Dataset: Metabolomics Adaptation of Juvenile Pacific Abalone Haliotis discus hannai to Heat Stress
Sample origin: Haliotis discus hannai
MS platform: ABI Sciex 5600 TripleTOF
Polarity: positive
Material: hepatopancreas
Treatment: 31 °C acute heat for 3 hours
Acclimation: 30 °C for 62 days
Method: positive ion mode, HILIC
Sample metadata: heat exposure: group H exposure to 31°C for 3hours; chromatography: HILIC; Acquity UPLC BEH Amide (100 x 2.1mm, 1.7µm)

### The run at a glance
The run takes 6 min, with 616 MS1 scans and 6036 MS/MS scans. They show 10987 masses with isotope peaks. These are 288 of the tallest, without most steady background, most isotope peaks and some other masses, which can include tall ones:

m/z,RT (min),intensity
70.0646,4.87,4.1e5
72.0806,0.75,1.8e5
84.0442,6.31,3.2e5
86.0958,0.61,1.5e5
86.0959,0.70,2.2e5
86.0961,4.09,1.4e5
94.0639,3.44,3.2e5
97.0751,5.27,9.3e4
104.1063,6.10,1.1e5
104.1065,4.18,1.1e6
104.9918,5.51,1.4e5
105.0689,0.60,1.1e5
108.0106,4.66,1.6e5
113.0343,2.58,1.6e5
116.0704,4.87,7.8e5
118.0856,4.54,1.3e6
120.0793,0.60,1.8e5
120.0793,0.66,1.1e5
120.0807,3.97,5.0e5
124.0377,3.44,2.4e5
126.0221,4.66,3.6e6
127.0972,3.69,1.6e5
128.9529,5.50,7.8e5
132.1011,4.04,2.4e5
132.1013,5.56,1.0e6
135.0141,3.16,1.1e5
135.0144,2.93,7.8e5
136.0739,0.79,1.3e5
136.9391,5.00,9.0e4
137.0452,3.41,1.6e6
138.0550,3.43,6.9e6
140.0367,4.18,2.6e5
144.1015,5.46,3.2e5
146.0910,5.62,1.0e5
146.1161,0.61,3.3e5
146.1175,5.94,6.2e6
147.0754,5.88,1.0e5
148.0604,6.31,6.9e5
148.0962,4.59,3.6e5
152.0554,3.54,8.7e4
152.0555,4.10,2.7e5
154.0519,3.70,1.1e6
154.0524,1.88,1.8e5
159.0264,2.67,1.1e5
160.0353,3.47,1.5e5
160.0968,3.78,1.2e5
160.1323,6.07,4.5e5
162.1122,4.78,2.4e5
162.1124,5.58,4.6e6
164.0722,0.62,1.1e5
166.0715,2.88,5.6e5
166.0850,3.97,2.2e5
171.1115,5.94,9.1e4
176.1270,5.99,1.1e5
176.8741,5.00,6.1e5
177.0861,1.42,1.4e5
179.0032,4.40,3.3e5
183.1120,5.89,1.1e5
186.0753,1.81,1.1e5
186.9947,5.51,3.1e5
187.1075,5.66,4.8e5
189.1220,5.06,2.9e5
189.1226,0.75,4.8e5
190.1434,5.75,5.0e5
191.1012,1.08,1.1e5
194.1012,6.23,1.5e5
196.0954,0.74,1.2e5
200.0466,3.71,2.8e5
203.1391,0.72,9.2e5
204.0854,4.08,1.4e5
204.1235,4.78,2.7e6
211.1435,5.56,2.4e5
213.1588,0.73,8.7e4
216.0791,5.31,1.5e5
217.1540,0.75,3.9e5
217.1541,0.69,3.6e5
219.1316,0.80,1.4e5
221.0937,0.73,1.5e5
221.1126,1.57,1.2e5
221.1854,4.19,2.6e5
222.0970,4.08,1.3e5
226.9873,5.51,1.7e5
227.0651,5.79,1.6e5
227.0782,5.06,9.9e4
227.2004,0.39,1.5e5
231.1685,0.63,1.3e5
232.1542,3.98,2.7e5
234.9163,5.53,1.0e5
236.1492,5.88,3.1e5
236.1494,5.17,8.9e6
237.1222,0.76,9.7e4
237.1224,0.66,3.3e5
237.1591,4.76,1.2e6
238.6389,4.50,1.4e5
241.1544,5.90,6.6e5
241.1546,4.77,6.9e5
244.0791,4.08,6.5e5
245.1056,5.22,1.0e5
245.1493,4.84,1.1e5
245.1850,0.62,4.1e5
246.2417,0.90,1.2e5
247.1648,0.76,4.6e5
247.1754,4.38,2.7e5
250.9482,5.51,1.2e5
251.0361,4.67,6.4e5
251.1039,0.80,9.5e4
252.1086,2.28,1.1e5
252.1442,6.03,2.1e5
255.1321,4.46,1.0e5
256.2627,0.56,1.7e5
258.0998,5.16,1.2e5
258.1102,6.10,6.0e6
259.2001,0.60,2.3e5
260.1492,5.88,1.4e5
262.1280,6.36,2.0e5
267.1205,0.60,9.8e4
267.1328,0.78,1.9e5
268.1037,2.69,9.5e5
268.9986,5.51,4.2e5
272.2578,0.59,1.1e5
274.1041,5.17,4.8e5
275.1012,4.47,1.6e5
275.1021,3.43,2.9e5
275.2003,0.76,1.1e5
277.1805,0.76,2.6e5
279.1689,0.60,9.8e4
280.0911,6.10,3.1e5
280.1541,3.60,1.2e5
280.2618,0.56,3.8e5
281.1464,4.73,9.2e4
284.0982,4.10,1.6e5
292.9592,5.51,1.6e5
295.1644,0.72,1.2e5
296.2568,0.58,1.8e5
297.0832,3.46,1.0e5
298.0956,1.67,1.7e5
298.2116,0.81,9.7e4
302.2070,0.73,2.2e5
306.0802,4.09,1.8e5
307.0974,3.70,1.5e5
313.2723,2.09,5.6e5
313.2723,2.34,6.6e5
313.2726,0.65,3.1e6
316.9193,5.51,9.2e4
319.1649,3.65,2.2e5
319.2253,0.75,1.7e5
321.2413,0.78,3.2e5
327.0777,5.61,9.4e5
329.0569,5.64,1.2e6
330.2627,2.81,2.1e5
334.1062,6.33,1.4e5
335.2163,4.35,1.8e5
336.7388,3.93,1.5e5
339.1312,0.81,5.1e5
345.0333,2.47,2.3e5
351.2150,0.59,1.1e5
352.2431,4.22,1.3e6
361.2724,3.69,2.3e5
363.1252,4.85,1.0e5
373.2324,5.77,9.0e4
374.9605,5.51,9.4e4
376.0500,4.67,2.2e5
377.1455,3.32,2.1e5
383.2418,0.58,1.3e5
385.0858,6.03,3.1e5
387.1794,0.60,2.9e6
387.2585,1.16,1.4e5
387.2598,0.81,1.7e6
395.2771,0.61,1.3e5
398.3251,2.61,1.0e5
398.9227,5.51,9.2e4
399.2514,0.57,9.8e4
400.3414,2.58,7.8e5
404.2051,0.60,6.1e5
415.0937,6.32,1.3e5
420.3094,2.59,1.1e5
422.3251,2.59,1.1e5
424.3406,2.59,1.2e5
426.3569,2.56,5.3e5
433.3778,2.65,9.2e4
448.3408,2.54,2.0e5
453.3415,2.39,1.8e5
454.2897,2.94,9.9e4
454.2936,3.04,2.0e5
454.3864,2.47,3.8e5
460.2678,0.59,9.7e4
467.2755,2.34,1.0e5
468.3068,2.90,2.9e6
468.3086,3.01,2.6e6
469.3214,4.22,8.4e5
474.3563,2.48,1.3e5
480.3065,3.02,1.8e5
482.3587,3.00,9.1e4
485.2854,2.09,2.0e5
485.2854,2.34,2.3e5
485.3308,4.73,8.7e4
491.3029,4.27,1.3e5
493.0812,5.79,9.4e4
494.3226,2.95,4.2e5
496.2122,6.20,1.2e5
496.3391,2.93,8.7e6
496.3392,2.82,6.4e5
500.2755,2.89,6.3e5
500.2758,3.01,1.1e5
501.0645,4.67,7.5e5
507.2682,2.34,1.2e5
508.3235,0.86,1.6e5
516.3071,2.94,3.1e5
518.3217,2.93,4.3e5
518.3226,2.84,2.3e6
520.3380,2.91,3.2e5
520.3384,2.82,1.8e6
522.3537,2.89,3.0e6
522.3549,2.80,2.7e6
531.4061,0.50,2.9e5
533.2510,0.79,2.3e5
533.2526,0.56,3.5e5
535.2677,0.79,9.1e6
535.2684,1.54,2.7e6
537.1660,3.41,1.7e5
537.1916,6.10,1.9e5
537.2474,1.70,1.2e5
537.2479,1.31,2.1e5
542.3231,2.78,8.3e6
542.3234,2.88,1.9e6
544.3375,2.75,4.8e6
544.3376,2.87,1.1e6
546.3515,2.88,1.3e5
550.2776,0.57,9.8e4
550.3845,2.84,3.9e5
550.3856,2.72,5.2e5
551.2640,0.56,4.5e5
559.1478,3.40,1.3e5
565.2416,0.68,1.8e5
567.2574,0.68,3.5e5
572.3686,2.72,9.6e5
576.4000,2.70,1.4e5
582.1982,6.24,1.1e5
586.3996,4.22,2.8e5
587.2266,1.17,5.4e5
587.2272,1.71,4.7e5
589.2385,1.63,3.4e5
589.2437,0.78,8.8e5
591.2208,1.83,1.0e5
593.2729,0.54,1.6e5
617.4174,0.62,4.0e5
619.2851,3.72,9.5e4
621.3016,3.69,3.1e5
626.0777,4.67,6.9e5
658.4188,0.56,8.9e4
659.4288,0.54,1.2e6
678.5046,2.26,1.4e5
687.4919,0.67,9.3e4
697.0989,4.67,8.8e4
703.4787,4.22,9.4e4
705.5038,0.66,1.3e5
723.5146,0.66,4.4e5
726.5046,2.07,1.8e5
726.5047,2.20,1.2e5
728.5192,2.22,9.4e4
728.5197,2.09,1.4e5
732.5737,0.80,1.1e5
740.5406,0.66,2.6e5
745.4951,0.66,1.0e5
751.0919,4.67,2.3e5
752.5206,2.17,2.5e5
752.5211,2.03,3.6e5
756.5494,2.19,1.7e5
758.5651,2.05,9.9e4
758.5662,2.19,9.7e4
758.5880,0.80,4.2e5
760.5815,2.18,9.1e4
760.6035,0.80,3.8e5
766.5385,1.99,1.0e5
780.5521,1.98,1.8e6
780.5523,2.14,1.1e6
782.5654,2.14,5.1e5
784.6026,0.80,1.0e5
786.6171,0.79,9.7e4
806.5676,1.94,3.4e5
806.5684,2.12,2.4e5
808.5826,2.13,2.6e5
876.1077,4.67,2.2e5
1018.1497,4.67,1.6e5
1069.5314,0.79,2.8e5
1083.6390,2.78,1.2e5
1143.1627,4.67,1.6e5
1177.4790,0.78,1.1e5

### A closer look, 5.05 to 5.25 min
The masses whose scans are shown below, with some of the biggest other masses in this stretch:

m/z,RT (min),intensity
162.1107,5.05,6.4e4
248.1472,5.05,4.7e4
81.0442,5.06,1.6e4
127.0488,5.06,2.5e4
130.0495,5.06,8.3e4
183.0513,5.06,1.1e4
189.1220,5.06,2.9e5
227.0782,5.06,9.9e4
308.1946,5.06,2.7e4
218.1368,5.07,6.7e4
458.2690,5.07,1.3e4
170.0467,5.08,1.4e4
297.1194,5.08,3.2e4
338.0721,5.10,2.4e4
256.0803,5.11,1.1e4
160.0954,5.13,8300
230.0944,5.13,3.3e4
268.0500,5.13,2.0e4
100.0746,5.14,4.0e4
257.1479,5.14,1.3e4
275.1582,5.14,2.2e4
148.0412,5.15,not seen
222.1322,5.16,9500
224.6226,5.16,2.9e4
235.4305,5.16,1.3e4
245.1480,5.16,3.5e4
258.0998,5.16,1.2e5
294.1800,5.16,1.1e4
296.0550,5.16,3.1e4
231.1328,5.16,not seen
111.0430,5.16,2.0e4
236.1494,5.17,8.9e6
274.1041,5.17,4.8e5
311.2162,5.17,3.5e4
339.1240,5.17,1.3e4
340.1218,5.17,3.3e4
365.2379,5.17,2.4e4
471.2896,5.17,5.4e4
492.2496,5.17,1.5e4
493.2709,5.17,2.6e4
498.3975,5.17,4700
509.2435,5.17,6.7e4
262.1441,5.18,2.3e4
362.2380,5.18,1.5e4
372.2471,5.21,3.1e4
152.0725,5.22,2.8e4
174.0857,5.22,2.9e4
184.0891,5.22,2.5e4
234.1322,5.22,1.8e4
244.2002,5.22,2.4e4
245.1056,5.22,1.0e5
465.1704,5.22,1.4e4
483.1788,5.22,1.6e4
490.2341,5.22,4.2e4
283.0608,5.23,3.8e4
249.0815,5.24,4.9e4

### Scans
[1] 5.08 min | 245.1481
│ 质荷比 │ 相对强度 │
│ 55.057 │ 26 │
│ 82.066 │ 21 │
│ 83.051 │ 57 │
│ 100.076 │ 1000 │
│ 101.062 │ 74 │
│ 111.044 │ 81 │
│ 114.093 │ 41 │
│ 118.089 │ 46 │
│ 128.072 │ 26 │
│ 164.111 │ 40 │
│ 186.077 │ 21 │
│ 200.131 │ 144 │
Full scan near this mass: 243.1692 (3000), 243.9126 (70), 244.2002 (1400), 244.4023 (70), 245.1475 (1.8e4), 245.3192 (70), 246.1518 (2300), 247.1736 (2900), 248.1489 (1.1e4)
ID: C11H21N2O4+; most likely C11H20N2O4 as [M+H]+. No structure assigned. Estimated probability 0.86.
Peak assignments:
83.051: C5H7O+
100.076: C5H10NO+
101.062: C5H9O2+
111.044: C6H7O2+
114.093: C6H12NO+
118.089: C5H12NO2+
200.131: C10H18NO3+ loss of CH3NO

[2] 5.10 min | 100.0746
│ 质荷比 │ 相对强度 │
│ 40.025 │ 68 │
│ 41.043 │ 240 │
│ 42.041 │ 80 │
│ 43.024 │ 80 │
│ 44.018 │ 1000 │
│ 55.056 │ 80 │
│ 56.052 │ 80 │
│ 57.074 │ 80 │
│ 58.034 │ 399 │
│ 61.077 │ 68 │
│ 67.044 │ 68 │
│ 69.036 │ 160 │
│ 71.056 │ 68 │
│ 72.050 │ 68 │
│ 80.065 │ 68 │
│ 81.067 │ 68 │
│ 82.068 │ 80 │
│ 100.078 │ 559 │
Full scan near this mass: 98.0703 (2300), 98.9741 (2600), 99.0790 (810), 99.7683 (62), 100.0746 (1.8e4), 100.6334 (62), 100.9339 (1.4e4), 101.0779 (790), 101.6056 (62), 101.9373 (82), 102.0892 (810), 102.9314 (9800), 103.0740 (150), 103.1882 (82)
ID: Composition C5H10NO+; not identified further. May be an in-source fragment. Much of the strong signal is not assigned to this ion.

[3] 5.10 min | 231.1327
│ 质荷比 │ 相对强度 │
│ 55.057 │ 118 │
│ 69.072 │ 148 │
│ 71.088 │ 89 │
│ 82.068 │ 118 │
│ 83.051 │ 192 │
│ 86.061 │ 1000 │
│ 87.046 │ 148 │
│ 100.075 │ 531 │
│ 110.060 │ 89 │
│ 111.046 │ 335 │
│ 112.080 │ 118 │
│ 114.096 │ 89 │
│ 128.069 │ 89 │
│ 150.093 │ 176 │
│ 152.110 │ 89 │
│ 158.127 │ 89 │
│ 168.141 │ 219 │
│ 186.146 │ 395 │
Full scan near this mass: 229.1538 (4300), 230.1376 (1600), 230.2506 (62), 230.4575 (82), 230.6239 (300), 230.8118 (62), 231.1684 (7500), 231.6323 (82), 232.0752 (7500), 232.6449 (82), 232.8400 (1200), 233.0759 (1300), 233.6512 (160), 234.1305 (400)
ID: Tentative composition C10H19N2O4+. Estimated probability 0.58.
Peak assignments:
69.072: C5H9+
83.051: C5H7O+
86.061: C4H8NO+
100.075: C5H10NO+
110.060: C6H8NO+
111.046: C6H7O2+
150.093: C9H12NO+

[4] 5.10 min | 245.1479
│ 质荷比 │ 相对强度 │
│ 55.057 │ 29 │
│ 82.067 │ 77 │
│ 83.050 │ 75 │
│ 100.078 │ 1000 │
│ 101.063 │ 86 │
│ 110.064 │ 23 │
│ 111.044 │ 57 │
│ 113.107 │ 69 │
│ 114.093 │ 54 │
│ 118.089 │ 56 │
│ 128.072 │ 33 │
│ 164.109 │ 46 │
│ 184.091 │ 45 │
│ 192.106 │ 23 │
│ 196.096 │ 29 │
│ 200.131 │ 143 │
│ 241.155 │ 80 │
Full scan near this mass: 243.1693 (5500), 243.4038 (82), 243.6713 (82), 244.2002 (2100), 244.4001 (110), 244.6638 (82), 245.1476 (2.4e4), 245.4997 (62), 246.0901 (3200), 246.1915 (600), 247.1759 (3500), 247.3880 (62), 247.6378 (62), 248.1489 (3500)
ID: C11H21N2O4+; most likely C11H20N2O4 as [M+H]+. No structure assigned. Estimated probability 0.84.
Peak assignments:
82.067: C5H8N+
83.050: C5H7O+
100.078: C5H10NO+
111.044: C6H7O2+
113.107: C6H13N2+
114.093: C6H12NO+
118.089: C5H12NO2+
164.109: C10H14NO+
200.131: C10H18NO3+ loss of CH3NO

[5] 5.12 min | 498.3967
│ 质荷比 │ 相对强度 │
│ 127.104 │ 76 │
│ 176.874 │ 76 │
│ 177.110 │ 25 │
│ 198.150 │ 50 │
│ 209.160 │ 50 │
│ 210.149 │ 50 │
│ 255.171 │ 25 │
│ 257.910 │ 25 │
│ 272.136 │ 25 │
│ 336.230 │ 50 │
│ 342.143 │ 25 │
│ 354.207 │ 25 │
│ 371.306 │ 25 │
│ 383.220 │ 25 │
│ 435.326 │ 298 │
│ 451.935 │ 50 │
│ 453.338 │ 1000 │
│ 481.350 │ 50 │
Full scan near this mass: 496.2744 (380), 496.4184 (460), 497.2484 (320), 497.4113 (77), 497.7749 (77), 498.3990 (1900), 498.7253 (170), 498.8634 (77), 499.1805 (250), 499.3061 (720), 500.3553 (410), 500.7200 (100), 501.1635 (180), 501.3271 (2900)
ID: Formula candidates: C32H52NO3+, score 0.11.

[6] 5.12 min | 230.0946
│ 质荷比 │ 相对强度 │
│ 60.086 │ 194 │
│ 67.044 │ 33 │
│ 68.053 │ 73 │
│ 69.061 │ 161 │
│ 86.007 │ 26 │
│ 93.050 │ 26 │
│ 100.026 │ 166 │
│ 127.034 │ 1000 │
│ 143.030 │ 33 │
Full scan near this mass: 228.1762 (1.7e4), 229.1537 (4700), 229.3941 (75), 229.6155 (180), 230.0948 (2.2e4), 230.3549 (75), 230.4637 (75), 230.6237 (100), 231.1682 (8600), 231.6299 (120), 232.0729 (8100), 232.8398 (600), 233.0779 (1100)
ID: Putatively Ergothioneine (C9H15N3O2S, [M+H]+): C[N+](C)(C)C(Cc1c[nH]c(=S)[nH]1)C(=O)[O-].
Peak assignments:
86.007: C3H4NS+
127.034: C5H7N2S+
143.030: C5H7N2OS+ loss of C4H9NO

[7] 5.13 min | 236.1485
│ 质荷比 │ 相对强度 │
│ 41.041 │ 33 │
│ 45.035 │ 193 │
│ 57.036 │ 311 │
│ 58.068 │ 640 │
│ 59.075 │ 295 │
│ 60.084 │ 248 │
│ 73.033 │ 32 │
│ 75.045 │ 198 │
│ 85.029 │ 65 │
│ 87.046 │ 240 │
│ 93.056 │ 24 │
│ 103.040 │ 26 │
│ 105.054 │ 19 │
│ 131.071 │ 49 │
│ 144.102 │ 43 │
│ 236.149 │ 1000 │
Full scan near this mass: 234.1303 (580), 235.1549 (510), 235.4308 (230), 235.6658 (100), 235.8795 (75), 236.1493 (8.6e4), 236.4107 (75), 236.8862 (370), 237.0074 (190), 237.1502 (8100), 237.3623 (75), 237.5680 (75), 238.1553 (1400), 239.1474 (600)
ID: Composition C10H22NO5+; not identified further.

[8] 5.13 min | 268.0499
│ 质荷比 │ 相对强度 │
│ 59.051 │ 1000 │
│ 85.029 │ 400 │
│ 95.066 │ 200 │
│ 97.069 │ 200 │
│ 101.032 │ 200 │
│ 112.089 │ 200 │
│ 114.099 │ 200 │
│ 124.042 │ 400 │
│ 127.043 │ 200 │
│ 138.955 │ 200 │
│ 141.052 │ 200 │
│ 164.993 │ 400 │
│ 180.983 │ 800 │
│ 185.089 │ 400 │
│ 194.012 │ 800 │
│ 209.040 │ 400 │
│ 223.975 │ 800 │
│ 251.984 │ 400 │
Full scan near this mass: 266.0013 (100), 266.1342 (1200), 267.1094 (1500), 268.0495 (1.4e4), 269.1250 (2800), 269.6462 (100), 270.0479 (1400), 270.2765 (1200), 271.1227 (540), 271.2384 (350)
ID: Elutes with scan 6, and the two masses fit one molecule, C9H15N3O2S, as [M+H]+ there and [M+K]+ here. From this scan alone: Low-mass fragments fit 59.051 C3H7O+.

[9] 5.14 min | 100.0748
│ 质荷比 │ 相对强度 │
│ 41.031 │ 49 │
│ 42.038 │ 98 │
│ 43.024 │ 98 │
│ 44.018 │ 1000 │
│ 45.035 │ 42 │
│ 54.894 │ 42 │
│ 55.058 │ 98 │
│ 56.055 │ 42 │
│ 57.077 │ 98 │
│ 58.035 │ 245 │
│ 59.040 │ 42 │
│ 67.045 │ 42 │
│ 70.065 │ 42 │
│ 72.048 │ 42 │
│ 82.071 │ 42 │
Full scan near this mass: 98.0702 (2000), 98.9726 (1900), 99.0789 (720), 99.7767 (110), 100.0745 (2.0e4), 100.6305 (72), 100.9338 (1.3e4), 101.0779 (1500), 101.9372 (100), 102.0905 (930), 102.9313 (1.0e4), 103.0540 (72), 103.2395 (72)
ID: Composition C5H10NO+; not identified further. This scan alone may not settle the call. Much of the strong signal is not assigned to this ion.

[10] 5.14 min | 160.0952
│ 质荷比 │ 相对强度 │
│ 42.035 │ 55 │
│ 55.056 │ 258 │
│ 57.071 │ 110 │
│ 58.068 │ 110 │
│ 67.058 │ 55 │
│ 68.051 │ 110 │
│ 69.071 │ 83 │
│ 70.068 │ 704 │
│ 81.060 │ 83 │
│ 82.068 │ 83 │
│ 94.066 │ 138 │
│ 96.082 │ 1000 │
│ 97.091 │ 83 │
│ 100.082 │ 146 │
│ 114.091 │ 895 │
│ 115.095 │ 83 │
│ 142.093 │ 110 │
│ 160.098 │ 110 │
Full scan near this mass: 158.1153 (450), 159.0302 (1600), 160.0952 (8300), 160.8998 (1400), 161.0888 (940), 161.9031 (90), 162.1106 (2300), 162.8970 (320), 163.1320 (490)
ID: Tentative composition C7H14NO3+. Estimated probability 0.61. Class: Carboxylic acids and derivatives.
Peak assignments:
42.035: C2H4N+
57.071: C4H9+
68.051: C4H6N+ loss of C3H8O3
69.071: C5H9+ loss of C2H5NO3
94.066: C6H8N+
96.082: C6H10N+ loss of CH2O2 + H2O
114.091: C6H12NO+ loss of CH2O2
160.098: C7H14NO3+ (precursor)

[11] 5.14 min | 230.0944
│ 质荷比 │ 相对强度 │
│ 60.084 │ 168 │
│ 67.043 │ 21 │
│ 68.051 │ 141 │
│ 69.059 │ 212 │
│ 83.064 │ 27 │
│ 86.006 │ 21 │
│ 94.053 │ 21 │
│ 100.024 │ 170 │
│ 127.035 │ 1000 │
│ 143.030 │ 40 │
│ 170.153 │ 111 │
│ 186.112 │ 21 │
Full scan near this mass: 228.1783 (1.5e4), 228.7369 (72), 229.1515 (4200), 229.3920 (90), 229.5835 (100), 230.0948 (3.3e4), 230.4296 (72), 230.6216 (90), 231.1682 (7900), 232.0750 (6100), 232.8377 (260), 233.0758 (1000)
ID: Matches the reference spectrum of Ergothioneine. Formula C9H15N3O2S, ion [M+H]+, structure C[N+](C)(C)C(Cc1c[nH]c(=S)[nH]1)C(=O)[O-]. Compound class: Carboxylic acids and derivatives.
Peak assignments:
68.051: C4H6N+
86.006: C3H4NS+
143.030: C5H7N2OS+ loss of C4H9NO

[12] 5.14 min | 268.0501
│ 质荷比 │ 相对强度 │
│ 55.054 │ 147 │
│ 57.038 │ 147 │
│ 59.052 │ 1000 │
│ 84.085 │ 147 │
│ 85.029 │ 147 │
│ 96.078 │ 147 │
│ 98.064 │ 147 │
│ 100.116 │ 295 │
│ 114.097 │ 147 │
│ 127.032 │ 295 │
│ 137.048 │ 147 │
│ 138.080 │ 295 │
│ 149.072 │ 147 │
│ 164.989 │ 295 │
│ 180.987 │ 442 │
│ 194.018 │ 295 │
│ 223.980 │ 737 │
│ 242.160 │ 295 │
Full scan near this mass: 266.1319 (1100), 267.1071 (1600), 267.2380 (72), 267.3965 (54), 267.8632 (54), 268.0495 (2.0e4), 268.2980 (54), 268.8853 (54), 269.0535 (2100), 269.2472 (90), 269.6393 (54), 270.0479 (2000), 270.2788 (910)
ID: Comes out with scan 6, and together they fit one molecule, C9H15N3O2S, as [M+H]+ there and [M+K]+ here. Without that clue: Losses from the precursor: C2H8NO4P to 127.032. Low-mass fragments fit 55.054 C4H7+.

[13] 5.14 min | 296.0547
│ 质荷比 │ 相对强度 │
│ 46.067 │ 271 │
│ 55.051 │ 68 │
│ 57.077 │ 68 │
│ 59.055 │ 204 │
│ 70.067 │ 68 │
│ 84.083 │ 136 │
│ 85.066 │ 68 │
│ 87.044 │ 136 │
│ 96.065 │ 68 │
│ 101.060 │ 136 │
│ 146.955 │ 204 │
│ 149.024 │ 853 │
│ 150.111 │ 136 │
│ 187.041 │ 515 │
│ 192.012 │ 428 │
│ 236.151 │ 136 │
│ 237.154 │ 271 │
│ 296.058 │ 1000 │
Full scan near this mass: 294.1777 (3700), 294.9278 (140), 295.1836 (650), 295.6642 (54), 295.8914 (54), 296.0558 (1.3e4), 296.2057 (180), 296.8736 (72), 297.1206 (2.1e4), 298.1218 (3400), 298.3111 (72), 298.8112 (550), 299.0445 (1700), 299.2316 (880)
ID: Tentative composition C8H19KNO6S+. This ion alone may not settle the call.

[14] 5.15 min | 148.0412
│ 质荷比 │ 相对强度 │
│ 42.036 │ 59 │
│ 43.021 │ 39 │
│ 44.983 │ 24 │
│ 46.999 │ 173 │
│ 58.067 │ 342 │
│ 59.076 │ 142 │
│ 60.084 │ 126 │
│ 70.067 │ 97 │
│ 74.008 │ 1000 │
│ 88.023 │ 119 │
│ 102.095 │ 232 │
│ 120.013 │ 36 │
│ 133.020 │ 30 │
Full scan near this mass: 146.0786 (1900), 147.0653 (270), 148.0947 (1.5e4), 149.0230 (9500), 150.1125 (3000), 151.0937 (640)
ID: Low-mass fragments fit 70.067 C4H8N+.

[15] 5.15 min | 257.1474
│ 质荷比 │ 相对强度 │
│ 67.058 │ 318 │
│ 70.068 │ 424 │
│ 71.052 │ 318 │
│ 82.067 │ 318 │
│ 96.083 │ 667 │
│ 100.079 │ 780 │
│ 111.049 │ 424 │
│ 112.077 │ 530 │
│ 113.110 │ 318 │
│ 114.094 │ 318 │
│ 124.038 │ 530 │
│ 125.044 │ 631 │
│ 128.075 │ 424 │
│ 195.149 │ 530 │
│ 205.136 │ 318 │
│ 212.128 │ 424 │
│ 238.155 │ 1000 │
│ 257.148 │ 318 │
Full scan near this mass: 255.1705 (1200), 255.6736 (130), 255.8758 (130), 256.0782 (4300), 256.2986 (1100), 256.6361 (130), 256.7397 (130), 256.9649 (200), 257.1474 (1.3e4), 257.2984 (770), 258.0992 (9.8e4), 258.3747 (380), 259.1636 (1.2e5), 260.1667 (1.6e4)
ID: Losses from the precursor: CH3NO to 212.128.

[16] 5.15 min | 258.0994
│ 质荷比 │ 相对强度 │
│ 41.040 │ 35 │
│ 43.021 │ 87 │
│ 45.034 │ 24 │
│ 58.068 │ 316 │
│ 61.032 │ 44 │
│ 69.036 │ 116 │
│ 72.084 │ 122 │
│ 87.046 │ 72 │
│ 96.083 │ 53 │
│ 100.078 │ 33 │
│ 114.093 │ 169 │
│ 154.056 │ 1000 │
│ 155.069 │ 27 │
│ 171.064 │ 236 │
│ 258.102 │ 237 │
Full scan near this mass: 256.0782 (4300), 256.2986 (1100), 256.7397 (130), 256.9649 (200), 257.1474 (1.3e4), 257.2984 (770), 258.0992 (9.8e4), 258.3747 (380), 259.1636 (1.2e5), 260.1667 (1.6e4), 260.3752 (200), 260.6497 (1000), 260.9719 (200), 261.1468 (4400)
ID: Tentative composition C8H20NO6S+. Estimated probability 0.81.
Ranked candidates for C8H20NO6S [M]+:
C[N+](C)(CCS(=O)(=O)O)CC(O)C(O)CO (in silico), p=15%
other, p=85%
Peak assignments:
96.083: C6H10N+
114.093: C6H12NO+
154.056: C4H12NO3S+
258.102: C8H20NO6S+ (precursor)

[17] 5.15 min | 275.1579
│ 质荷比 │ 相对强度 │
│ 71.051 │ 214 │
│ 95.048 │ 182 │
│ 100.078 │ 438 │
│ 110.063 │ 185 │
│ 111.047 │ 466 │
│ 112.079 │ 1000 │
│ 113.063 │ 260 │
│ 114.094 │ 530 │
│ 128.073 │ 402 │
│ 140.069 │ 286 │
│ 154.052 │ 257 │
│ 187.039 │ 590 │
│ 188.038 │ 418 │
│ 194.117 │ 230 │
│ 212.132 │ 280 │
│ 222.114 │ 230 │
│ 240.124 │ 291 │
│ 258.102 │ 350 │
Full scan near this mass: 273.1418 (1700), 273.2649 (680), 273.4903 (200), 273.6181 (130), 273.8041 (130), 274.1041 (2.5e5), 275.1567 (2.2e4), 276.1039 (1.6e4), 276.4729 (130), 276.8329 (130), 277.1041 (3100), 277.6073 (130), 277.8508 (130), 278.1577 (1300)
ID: Losses from the precursor: H2O + NH3 to 240.124. Low-mass fragments fit 100.078 C5H10NO+, 71.051 C4H7O+.

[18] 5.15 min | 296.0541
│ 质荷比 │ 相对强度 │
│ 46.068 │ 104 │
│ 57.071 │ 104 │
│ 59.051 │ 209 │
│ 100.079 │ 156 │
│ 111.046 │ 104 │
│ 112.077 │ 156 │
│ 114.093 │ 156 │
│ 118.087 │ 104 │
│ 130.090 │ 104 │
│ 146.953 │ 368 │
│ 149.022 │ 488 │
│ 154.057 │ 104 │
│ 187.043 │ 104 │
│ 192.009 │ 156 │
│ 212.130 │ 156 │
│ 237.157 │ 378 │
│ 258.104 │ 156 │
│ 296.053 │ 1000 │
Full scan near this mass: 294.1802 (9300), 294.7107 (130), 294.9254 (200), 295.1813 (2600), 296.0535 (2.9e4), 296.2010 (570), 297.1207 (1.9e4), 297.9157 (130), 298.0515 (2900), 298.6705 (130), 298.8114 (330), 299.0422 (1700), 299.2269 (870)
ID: Low-mass fragments fit 118.087 C5H12NO2+, 59.051 C3H7O+, 57.071 C4H9+.

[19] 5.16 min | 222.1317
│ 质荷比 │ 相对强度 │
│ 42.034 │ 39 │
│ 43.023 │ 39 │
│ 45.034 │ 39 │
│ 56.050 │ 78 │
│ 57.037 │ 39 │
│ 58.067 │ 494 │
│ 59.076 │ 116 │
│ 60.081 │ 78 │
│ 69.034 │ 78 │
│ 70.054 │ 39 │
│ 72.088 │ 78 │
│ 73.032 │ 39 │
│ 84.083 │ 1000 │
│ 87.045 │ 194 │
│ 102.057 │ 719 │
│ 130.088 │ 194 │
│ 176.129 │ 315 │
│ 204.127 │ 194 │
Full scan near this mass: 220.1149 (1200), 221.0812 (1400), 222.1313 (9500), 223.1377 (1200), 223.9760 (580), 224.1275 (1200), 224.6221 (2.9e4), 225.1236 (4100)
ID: C9H20NO5+; most likely C9H19NO5 as [M+H]+. No structure assigned. Estimated probability 0.74.
Peak assignments:
56.050: C3H6N+
58.067: C3H8N+
60.081: C3H10N+
69.034: C4H5O+
84.083: C5H10N+
87.045: C4H7O2+
102.057: C4H8NO2+
130.088: C6H12NO2+ loss of C3H8O3
176.129: C8H18NO3+ loss of CH2O2
204.127: C9H18NO4+ loss of H2O

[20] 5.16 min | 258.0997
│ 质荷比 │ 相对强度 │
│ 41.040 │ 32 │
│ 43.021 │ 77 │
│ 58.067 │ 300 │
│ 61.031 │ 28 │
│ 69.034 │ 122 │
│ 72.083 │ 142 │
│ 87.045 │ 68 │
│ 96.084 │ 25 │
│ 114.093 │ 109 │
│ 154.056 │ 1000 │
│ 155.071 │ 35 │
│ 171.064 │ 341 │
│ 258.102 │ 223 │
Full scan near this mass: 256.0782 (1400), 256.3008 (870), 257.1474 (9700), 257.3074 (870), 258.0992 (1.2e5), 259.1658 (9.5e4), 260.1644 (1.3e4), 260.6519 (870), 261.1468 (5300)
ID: Tentative composition C8H20NO6S+. Estimated probability 0.81.
Ranked candidates for C8H20NO6S [M]+:
C[N+](C)(CCS(=O)(=O)O)CC(O)C(O)CO (in silico), p=15%
other, p=85%
Peak assignments:
58.067: C3H8N+
69.034: C4H5O+
72.083: C4H10N+
87.045: C4H7O2+
114.093: C6H12NO+
154.056: C4H12NO3S+
258.102: C8H20NO6S+ (precursor)

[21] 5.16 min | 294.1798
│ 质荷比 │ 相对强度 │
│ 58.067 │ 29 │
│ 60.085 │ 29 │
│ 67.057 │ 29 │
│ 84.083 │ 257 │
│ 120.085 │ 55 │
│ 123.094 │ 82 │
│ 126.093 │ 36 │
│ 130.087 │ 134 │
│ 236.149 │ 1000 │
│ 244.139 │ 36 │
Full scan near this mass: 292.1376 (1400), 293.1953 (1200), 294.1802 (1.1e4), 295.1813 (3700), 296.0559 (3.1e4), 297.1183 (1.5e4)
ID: Low-mass fragments fit 123.094 C7H11N2+, 84.083 C5H10N+. Commonly read as 84.083 (lysine or pipecolate immonium), though other structures fit.

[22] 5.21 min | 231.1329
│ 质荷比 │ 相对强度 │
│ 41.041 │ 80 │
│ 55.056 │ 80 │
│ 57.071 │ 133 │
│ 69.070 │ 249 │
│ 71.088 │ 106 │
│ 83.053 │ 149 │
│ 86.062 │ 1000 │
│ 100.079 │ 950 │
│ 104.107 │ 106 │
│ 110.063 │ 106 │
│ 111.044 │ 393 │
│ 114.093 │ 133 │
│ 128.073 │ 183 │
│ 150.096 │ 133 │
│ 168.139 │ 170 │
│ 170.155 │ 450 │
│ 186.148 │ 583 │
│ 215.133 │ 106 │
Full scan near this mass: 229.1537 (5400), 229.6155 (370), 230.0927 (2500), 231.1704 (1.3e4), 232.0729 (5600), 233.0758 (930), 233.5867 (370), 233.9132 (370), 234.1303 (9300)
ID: Tentative composition C10H19N2O4+. Much of the strong signal is not assigned to this ion.

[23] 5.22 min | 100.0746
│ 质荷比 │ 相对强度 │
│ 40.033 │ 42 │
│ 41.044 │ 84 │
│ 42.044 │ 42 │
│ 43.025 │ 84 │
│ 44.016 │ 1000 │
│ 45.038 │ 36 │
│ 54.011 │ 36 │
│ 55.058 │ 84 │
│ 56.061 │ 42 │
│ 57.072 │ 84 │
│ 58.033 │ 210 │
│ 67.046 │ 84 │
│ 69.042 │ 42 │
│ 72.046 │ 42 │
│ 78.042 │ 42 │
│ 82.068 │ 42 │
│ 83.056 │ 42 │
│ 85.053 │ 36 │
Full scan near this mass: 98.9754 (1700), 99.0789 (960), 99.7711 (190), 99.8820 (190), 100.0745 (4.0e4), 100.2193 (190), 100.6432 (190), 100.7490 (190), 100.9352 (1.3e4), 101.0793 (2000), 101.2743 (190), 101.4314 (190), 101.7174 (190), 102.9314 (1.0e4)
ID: Composition C5H10NO+; not identified further. Much of the strong signal is not assigned to this ion.

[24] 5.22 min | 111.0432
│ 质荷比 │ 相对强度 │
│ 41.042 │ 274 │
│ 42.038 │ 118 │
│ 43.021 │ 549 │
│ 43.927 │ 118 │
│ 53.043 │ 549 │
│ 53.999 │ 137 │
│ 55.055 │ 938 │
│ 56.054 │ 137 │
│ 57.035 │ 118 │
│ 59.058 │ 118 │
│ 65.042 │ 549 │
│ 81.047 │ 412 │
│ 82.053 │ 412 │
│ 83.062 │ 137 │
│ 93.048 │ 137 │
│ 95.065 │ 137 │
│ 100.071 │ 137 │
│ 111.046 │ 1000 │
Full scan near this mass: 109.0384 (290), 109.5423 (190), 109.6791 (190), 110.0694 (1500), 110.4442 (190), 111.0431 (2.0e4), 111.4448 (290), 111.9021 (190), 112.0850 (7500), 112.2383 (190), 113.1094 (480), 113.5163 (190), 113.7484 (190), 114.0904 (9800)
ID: Tentative composition C6H7O2+. This ion alone may not settle the call. Much of the strong signal is not assigned to this ion.

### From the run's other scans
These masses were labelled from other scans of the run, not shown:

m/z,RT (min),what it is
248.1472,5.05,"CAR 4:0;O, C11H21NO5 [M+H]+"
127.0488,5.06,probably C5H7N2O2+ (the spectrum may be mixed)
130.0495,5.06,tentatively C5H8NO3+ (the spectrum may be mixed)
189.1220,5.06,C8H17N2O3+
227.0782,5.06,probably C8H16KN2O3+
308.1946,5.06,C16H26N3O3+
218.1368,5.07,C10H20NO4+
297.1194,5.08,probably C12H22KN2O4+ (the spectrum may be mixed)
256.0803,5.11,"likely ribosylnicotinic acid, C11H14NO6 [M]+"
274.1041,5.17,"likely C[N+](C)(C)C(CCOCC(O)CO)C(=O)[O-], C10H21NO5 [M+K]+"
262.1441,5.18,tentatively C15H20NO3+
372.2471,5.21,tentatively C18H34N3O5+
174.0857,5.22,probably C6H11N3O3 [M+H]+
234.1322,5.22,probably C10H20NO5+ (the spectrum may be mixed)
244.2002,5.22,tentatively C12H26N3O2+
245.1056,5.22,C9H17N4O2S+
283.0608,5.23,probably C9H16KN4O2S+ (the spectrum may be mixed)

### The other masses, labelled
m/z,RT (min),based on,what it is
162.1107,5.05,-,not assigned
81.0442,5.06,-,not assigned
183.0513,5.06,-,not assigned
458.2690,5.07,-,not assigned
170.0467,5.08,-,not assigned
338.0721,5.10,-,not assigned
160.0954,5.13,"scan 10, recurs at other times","tentatively C7H14NO3+ (perhaps background, or a peak's tail)"
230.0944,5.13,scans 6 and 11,"putatively Ergothioneine, C9H15N3O2S [M+H]+"
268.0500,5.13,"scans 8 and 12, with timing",probably [M+K]+ of the molecule that gives 230.0944 (putatively Ergothioneine)
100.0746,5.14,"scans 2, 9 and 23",probably C5H10NO+ (the spectrum may be mixed)
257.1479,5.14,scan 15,not assigned
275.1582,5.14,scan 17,not assigned
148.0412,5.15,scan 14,not assigned
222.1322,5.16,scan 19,probably C9H19NO5 [M+H]+
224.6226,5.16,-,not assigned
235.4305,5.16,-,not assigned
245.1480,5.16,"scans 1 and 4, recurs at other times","probably C11H20N2O4 [M+H]+ (perhaps background, or a peak's tail)"
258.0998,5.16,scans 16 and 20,tentatively C8H20NO6S+
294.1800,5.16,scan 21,not assigned
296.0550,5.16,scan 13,tentatively C8H19KNO6S+
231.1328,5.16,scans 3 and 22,"tentatively C10H19N2O4+ (not in the survey scan, so doubtful)"
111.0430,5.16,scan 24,tentatively C6H7O2+ (the spectrum may be mixed)
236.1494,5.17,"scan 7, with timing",probably [M+H]+ of the molecule that gives 274.1041 (likely C[N+](C)(C)C(CCOCC(O)CO)C(=O)[O-])
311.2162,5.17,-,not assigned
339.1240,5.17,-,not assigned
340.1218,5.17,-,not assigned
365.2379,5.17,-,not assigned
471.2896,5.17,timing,probably [2M+H]+ of the molecule that gives 274.1041 (likely C[N+](C)(C)C(CCOCC(O)CO)C(=O)[O-])
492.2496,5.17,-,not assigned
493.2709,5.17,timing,probably [2M+Na]+ of the molecule that gives 274.1041 (likely C[N+](C)(C)C(CCOCC(O)CO)C(=O)[O-])
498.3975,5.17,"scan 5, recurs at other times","not assigned (perhaps background, or a peak's tail)"
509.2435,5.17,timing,probably [2M+K]+ of the molecule that gives 274.1041 (likely C[N+](C)(C)C(CCOCC(O)CO)C(=O)[O-])
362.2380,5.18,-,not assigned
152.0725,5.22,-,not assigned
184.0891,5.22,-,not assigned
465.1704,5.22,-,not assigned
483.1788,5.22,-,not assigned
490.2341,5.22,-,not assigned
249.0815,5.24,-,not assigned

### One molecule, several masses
- At 5.13 min, 2 masses probably come from one molecule, putatively Ergothioneine (C9H15N3O2S): 230.0944 [M+H]+ and 268.0500 [M+K]+.
- At 5.17 min, 5 masses probably come from one molecule, likely C[N+](C)(C)C(CCOCC(O)CO)C(=O)[O-] (C10H21NO5): 274.1041 [M+K]+, 236.1494 [M+H]+, 471.2896 [2M+H]+, 493.2709 [2M+Na]+ and 509.2435 [2M+K]+.